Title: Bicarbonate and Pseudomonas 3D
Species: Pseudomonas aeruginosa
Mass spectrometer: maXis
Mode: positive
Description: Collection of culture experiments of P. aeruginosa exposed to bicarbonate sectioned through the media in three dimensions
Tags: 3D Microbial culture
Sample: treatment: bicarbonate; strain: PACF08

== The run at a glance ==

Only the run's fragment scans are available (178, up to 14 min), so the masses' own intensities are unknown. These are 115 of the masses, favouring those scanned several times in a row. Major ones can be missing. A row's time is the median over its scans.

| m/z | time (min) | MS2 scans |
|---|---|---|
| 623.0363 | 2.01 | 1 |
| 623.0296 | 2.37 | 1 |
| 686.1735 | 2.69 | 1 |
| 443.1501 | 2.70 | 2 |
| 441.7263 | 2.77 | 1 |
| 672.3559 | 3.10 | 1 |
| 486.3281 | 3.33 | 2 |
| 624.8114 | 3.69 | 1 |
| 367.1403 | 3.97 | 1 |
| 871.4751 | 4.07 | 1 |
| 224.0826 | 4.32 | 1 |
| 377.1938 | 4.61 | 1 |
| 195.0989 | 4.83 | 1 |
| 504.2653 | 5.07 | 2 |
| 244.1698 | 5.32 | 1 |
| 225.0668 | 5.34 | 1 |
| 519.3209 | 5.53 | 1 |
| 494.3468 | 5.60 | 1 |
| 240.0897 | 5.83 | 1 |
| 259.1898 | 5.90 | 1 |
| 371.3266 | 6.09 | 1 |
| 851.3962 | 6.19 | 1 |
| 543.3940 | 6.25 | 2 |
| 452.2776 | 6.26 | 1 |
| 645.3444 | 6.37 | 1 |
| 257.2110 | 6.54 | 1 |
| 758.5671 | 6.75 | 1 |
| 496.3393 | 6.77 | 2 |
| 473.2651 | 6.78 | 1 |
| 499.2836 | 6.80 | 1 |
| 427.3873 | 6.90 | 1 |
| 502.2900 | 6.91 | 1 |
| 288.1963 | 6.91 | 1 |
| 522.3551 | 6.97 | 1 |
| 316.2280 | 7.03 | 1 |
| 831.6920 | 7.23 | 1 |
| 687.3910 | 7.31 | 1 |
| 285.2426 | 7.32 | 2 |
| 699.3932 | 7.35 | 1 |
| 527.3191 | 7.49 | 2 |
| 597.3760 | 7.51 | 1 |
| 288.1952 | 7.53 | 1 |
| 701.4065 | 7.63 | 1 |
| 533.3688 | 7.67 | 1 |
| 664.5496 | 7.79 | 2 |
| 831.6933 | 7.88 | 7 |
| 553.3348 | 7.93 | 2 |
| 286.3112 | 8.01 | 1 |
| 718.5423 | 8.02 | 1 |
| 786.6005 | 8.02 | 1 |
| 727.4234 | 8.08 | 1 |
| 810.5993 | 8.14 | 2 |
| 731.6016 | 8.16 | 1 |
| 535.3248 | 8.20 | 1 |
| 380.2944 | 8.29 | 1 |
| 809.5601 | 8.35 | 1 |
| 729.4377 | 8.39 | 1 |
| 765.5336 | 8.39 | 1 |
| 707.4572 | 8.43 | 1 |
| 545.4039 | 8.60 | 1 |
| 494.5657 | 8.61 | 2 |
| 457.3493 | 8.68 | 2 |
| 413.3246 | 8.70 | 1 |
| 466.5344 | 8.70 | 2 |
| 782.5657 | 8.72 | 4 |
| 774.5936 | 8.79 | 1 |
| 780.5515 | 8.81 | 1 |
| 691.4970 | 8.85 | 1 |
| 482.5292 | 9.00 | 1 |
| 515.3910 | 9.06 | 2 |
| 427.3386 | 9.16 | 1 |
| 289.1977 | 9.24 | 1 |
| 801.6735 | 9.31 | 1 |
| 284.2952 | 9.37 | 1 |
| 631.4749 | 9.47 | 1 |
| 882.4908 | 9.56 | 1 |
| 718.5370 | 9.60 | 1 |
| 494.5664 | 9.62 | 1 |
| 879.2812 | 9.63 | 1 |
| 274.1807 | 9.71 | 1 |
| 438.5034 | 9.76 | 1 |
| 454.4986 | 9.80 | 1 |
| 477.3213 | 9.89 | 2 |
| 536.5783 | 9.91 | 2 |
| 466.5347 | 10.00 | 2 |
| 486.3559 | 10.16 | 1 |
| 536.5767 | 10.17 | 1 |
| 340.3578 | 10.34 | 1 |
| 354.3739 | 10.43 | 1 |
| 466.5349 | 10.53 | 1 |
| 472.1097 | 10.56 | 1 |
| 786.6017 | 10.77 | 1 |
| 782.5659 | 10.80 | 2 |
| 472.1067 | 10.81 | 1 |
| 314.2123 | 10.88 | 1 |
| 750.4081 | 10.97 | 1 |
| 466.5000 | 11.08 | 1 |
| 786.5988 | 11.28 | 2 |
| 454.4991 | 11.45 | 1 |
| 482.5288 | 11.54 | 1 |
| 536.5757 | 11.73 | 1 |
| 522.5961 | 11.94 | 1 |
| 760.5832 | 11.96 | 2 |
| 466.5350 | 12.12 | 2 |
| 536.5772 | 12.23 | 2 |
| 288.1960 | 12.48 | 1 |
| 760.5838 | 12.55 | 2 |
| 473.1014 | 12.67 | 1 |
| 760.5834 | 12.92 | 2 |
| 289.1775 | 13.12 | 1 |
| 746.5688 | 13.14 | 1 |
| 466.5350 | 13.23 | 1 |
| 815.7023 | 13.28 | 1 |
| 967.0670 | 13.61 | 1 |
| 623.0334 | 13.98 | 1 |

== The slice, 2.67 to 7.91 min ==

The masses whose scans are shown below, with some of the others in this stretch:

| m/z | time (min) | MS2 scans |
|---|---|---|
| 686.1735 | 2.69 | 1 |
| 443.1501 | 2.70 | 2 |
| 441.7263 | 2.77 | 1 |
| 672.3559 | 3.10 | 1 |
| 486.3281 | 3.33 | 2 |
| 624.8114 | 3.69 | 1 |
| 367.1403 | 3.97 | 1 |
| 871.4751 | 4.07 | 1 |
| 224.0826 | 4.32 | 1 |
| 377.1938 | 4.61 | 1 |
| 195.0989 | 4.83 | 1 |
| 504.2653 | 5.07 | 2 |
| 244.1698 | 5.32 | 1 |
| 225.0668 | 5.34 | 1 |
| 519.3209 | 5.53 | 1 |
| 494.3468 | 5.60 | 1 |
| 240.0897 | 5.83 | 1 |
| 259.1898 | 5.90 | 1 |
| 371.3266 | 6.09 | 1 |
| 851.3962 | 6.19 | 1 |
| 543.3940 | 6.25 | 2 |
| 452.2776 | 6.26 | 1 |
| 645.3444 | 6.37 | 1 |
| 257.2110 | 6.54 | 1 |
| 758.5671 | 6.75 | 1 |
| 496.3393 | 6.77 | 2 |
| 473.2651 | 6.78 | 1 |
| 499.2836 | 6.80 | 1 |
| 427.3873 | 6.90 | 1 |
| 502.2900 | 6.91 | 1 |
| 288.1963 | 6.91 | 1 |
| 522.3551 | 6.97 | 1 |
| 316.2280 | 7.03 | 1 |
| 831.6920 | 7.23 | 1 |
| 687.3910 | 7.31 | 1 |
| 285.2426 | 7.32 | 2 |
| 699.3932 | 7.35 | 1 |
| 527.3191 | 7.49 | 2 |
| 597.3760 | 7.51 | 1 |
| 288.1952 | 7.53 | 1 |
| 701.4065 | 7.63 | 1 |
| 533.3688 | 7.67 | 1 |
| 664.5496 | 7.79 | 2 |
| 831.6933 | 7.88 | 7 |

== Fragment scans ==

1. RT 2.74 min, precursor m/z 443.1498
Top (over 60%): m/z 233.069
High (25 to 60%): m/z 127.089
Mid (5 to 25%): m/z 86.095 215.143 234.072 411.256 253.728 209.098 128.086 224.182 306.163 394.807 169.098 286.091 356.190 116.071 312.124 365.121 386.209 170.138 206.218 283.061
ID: Low-mass fragments fit 116.071 C5H10NO2+, 86.095 C5H12N+. Formula: undetermined. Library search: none.

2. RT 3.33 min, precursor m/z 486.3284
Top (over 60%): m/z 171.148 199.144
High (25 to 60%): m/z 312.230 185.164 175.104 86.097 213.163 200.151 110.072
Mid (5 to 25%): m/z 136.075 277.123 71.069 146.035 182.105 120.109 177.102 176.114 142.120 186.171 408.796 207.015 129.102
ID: Low-mass fragments fit 86.097 C5H12N+. Formula: undetermined. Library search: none.

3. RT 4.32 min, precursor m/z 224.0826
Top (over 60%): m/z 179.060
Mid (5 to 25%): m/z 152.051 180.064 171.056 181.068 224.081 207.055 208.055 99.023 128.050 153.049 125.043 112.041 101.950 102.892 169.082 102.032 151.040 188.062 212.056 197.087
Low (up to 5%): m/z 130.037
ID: Tentatively phenazine-1-carboxamide, NC(=O)c1cccc2nc3ccccc3nc12 (C13H9N3O, [M+H]+). Likely class: Diazanaphthalenes.
Annotated peaks:
- 224.081: precursor
- 207.055: C13H7N2O+ loss of NH3
- 179.060: C12H7N2+ loss of CH3NO
- 171.056: C10H7N2O+ loss of C3H3N
- 128.050: C9H6N+ loss of C4H4N2O
Candidates for C13H9N3O [M+H]+, with the chance of each:
- 0.58 phenazine-1-carboxamide, NC(=O)c1cccc2nc3ccccc3nc12
- 0.42 something else

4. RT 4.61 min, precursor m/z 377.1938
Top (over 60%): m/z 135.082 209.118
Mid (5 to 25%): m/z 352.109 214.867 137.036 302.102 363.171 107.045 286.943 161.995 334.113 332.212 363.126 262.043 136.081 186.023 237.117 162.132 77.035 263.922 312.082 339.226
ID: Best ion formula, uncertain: C21H29O6+. Some main peaks are unassigned, so the spectrum may be mixed.

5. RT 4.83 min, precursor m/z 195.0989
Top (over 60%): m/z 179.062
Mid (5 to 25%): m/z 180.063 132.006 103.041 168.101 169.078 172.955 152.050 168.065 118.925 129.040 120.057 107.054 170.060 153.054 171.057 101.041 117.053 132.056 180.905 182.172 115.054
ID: Losses from the precursor: C6H6 to 117.053. Formula: undetermined. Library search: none.

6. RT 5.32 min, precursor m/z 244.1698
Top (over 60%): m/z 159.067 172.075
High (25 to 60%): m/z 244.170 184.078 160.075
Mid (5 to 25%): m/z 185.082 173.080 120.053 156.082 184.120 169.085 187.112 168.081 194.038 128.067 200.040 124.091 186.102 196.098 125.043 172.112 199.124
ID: Likely formula C16H21NO ([M+H]+, ion C16H22NO+).

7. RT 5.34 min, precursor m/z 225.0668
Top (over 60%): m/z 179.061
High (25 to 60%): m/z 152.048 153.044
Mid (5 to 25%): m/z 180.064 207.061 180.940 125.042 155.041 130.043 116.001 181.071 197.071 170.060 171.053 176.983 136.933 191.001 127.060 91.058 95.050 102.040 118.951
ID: Tentatively phenazine-1-carboxylic acid, O=C(O)c1cccc2nc3ccccc3nc12 (C13H8N2O2, [M+H]+).
Annotated peaks:
- 197.071: C12H9N2O+ loss of CO
- 179.061: C12H7N2+ loss of CH2O2
- 170.060: C11H8NO+ loss of C2HNO
- 152.048: C11H6N+ loss of C2H3NO2
Candidates for C13H8N2O2 [M+H]+, with the chance of each:
- 0.56 phenazine-1-carboxylic acid, O=C(O)c1cccc2nc3ccccc3nc12
- 0.06 phenazine-2-carboxylic acid, O=C(O)c1ccc2nc3ccccc3nc2c1
- 0.38 something else

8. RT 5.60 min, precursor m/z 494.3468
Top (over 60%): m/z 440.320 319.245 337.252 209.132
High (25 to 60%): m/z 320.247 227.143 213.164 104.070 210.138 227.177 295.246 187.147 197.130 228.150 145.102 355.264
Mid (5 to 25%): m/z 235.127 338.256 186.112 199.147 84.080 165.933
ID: Composition C28H48NO6+; not identified further.

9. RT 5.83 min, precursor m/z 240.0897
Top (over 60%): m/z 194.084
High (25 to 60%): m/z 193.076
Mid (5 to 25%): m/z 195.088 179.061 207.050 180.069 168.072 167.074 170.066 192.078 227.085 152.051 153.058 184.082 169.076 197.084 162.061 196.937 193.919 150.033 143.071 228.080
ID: Losses from the precursor: CH2O2 to 194.084, C2H4O2 to 180.069. Formula: undetermined. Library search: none.

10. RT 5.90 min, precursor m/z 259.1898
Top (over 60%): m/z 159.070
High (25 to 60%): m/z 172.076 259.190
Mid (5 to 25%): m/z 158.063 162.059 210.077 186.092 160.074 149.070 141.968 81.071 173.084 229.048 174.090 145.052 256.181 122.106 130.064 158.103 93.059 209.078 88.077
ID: Formula: undetermined. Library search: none.

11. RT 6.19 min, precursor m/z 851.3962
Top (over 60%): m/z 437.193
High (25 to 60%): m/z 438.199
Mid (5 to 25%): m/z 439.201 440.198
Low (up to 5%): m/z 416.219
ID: Best ion formula, uncertain: C48H60NaO12+. This scan alone may not settle the call.

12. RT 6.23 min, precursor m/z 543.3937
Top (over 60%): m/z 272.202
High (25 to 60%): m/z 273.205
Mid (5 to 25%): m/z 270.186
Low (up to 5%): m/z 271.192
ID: Best ion formula, uncertain: C36H51N2O2+.
Annotated peaks:
- 272.202: C18H26NO+
- 270.186: C18H24NO+

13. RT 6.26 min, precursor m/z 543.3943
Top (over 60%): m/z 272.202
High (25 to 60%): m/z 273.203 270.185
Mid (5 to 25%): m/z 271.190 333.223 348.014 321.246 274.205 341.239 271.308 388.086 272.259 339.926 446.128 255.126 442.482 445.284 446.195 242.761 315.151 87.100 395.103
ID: Best ion formula, uncertain: C36H51N2O2+. This scan alone may not settle the call.
Annotated peaks:
- 445.284: C29H37N2O2+ loss of C7H14
- 333.223: C24H29O+
- 315.151: C21H19N2O+
- 272.259: C16H34NO2+
- 272.202: C18H26NO+
- 271.190: C18H25NO+•
- 270.185: C18H24NO+

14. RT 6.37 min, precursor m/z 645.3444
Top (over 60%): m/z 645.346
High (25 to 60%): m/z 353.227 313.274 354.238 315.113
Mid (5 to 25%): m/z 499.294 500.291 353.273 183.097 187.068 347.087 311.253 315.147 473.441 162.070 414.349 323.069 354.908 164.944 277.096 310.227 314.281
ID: Best ion formula, uncertain: C30H54NaO13+. This scan alone may not settle the call.
Annotated peaks:
- 645.346: precursor
- 313.274: C19H37O3+
- 311.253: C17H36NaO3+
Candidates for C30H54O13 [M+Na]+, with the chance of each:
- 0.07 CCCCCCC(CC(=O)O)OC(=O)CC(CCCCCC)OC1OC(C)C(O)C(O)C1OC1OC(C)C(O)C(O)C1O
- 0.06 CCCCCCCC(CC(=O)O)OC(=O)CC(CCCCC)OC1OC(C)C(O)C(O)C1OC1OC(C)C(O)C(O)C1O
- 0.87 something else

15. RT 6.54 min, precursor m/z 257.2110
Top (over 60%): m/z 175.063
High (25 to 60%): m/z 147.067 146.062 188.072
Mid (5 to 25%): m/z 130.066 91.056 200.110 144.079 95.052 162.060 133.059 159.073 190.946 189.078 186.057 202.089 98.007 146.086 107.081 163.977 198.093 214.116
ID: Formula: undetermined. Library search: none.

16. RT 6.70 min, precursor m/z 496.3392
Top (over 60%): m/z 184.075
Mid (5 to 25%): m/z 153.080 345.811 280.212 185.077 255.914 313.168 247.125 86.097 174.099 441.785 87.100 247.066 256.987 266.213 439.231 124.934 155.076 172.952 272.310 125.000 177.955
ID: Best ion formula, uncertain: C24H51NO7P+.

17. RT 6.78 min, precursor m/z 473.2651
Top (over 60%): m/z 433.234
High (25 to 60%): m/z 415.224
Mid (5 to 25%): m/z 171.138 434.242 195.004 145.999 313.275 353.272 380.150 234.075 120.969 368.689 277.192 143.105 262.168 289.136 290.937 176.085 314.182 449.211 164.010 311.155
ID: Candidate ion formulas, none certain: C26H37N2O6+ 0.19. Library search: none.

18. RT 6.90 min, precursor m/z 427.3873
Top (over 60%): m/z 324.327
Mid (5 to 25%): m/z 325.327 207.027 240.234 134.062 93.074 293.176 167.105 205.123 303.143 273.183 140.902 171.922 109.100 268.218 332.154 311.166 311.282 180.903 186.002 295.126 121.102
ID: Best ion formula, uncertain: C25H51N2O3+. This scan alone may not settle the call. Some main peaks are unassigned, so the spectrum may be mixed.

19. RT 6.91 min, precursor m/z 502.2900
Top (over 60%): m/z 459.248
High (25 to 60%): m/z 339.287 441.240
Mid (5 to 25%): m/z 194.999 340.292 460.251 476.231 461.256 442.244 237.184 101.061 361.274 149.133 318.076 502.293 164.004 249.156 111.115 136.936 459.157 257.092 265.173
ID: Likely formula C23H46NO7P ([M+Na]+, ion C23H46NNaO7P+). Likely class: Glycerophospholipids.
Annotated peaks:
- 502.293: precursor
- 459.248: C21H41NaO7P+ loss of C2H5N
- 441.240: C21H39NaO6P+ loss of C2H7NO
- 237.184: C15H25O2+
- 149.133: C11H17+
- 101.061: C5H9O2+

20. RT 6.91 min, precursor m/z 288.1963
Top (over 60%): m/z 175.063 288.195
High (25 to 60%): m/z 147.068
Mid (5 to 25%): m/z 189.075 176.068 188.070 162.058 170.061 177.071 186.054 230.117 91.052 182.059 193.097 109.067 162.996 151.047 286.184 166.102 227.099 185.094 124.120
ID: Composition C18H26NO2+; not identified further.

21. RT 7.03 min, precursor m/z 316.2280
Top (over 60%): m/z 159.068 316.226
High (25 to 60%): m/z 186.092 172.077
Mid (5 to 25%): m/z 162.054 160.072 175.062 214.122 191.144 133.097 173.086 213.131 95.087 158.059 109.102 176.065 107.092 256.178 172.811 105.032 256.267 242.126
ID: Likely formula C20H29NO2 ([M+H]+, ion C20H30NO2+). Likely class: Quinolines and derivatives.
Annotated peaks:
- 316.226: precursor
- 214.122: C14H16NO+
- 191.144: C13H19O+
- 186.092: C12H12NO+
- 175.062: C10H9NO2+•
- 162.054: C9H8NO2+
- 159.068: C10H9NO+•
- 158.059: C10H8NO+
- 109.102: C8H13+
Candidates for C20H29NO2 [M+H]+, with the chance of each:
- 0.09 1-hydroxy-2-undecylquinolin-4-one, CCCCCCCCCCCc1cc(=O)c2ccccc2n1O
- 0.05 O=c1cc(CCCCCCCCCCCO)[nH]c2ccccc12 (in silico)
- 0.86 something else

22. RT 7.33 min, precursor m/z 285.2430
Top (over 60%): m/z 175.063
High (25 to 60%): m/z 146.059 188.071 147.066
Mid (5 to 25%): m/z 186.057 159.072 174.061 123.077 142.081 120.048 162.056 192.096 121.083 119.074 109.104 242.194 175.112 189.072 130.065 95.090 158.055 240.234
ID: Best ion formula, uncertain: C17H33O3+. This scan alone may not settle the call. Some main peaks are unassigned, so the spectrum may be mixed.

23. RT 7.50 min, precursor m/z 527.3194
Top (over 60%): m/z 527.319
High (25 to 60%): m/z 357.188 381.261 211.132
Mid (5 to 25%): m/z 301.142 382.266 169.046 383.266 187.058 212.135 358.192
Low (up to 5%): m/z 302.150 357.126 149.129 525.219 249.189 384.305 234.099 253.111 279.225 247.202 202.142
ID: [M+Na]+ of C26H48O9; probably Rha-C10-C10, CCCCCCCC(CC(=O)O)OC(=O)CC(CCCCCCC)OC1OC(C)C(O)C(O)C1O or a near isomer. Likely class: Fatty Acyls.
Annotated peaks:
- 527.319: precursor
- 381.261: C20H38NaO5+
- 247.202: C15H28NaO+
- 187.058: C6H12NaO5+
- 169.046: C6H10NaO4+

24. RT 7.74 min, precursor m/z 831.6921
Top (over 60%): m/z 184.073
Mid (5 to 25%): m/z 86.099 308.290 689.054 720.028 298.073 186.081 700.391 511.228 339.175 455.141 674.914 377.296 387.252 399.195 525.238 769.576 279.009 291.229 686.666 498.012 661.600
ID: Best ion formula, uncertain: C47H96N2O7P+. This scan alone may not settle the call.
Annotated peaks:
- 291.229: C14H31N2O4+
- 184.073: C5H15NO4P+

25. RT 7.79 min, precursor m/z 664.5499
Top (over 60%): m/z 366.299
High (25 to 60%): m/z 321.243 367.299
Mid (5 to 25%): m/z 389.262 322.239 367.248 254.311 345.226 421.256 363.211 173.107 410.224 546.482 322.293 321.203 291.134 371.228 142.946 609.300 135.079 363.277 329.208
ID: Best ion formula, uncertain: C40H74NO6+.
Annotated peaks:
- 367.248: C21H35O5+
- 366.299: C22H40NO3+
- 345.226: C18H33O6+
- 329.208: C21H29O3+
- 322.239: C19H32NO3+
- 321.243: C20H33O3+
- 135.079: C9H11O+

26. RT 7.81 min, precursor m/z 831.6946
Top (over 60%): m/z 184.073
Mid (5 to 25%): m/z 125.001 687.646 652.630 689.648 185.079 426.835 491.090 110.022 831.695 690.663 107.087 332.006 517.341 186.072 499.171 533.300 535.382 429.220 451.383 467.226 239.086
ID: Likely formula C47H92NO7P ([M+NH4]+, ion C47H96N2O7P+).
Annotated peaks:
- 831.695: precursor
- 185.079: C9H13O4+
- 184.073: C5H15NO4P+
- 125.001: C2H6O4P+

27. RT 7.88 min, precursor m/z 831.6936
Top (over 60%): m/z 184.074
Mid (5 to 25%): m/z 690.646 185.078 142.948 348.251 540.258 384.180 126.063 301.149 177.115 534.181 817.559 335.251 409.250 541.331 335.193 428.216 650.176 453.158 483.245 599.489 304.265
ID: Tentatively the lipid SM 42:1;O3 (C47H95N2O7P, [M+H]+).
Annotated peaks:
- 690.646: C41H89NO4P+
- 348.251: C21H34NO3+
- 304.265: C20H34NO+
- 184.074: C5H15NO4P+

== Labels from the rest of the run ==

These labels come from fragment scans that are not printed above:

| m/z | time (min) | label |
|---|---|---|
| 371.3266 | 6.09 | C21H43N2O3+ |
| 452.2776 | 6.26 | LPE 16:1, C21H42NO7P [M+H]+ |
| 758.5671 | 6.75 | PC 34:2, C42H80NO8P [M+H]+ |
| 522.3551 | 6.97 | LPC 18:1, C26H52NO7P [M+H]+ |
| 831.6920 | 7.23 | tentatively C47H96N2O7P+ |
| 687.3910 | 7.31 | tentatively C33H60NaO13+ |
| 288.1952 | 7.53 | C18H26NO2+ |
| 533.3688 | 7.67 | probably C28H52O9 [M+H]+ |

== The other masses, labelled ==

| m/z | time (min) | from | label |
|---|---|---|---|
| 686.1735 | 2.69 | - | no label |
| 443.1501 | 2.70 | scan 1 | no label |
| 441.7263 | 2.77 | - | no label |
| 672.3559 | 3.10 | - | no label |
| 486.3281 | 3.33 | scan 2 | no label |
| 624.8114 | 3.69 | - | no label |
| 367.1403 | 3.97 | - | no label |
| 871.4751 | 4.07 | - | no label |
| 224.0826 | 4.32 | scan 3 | tentatively phenazine-1-carboxamide, C13H9N3O [M+H]+ |
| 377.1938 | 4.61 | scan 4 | tentatively C21H29O6+ (the spectrum may be mixed) |
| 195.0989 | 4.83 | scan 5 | no label |
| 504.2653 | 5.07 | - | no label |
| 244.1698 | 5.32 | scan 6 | probably C16H21NO [M+H]+ |
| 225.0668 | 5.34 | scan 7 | tentatively phenazine-1-carboxylic acid, C13H8N2O2 [M+H]+ |
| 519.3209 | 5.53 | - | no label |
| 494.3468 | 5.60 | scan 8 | probably C28H48NO6+ |
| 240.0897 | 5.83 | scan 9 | no label |
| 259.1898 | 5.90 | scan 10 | no label |
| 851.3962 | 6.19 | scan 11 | tentatively C48H60NaO12+ |
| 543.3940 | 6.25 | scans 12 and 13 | tentatively C36H51N2O2+ |
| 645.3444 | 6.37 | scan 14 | tentatively C30H54NaO13+ |
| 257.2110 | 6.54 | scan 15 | no label |
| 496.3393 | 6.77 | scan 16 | tentatively C24H51NO7P+ |
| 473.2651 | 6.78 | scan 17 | no label |
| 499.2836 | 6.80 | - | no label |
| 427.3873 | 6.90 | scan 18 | tentatively C25H51N2O3+ (the spectrum may be mixed) |
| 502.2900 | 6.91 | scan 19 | probably C23H46NO7P [M+Na]+ |
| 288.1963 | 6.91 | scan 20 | probably C18H26NO2+ |
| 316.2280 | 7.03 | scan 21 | probably C20H29NO2 [M+H]+ |
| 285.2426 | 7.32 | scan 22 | tentatively C17H33O3+ (the spectrum may be mixed) |
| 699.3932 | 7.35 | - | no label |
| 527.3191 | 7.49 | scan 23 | likely Rha-C10-C10 or an isomer, C26H48O9 [M+Na]+ |
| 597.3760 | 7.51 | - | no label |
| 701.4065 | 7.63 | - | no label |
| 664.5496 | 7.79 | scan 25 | tentatively C40H74NO6+ |
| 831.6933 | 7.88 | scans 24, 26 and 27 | tentatively SM 42:1;O3, C47H95N2O7P [M+H]+ |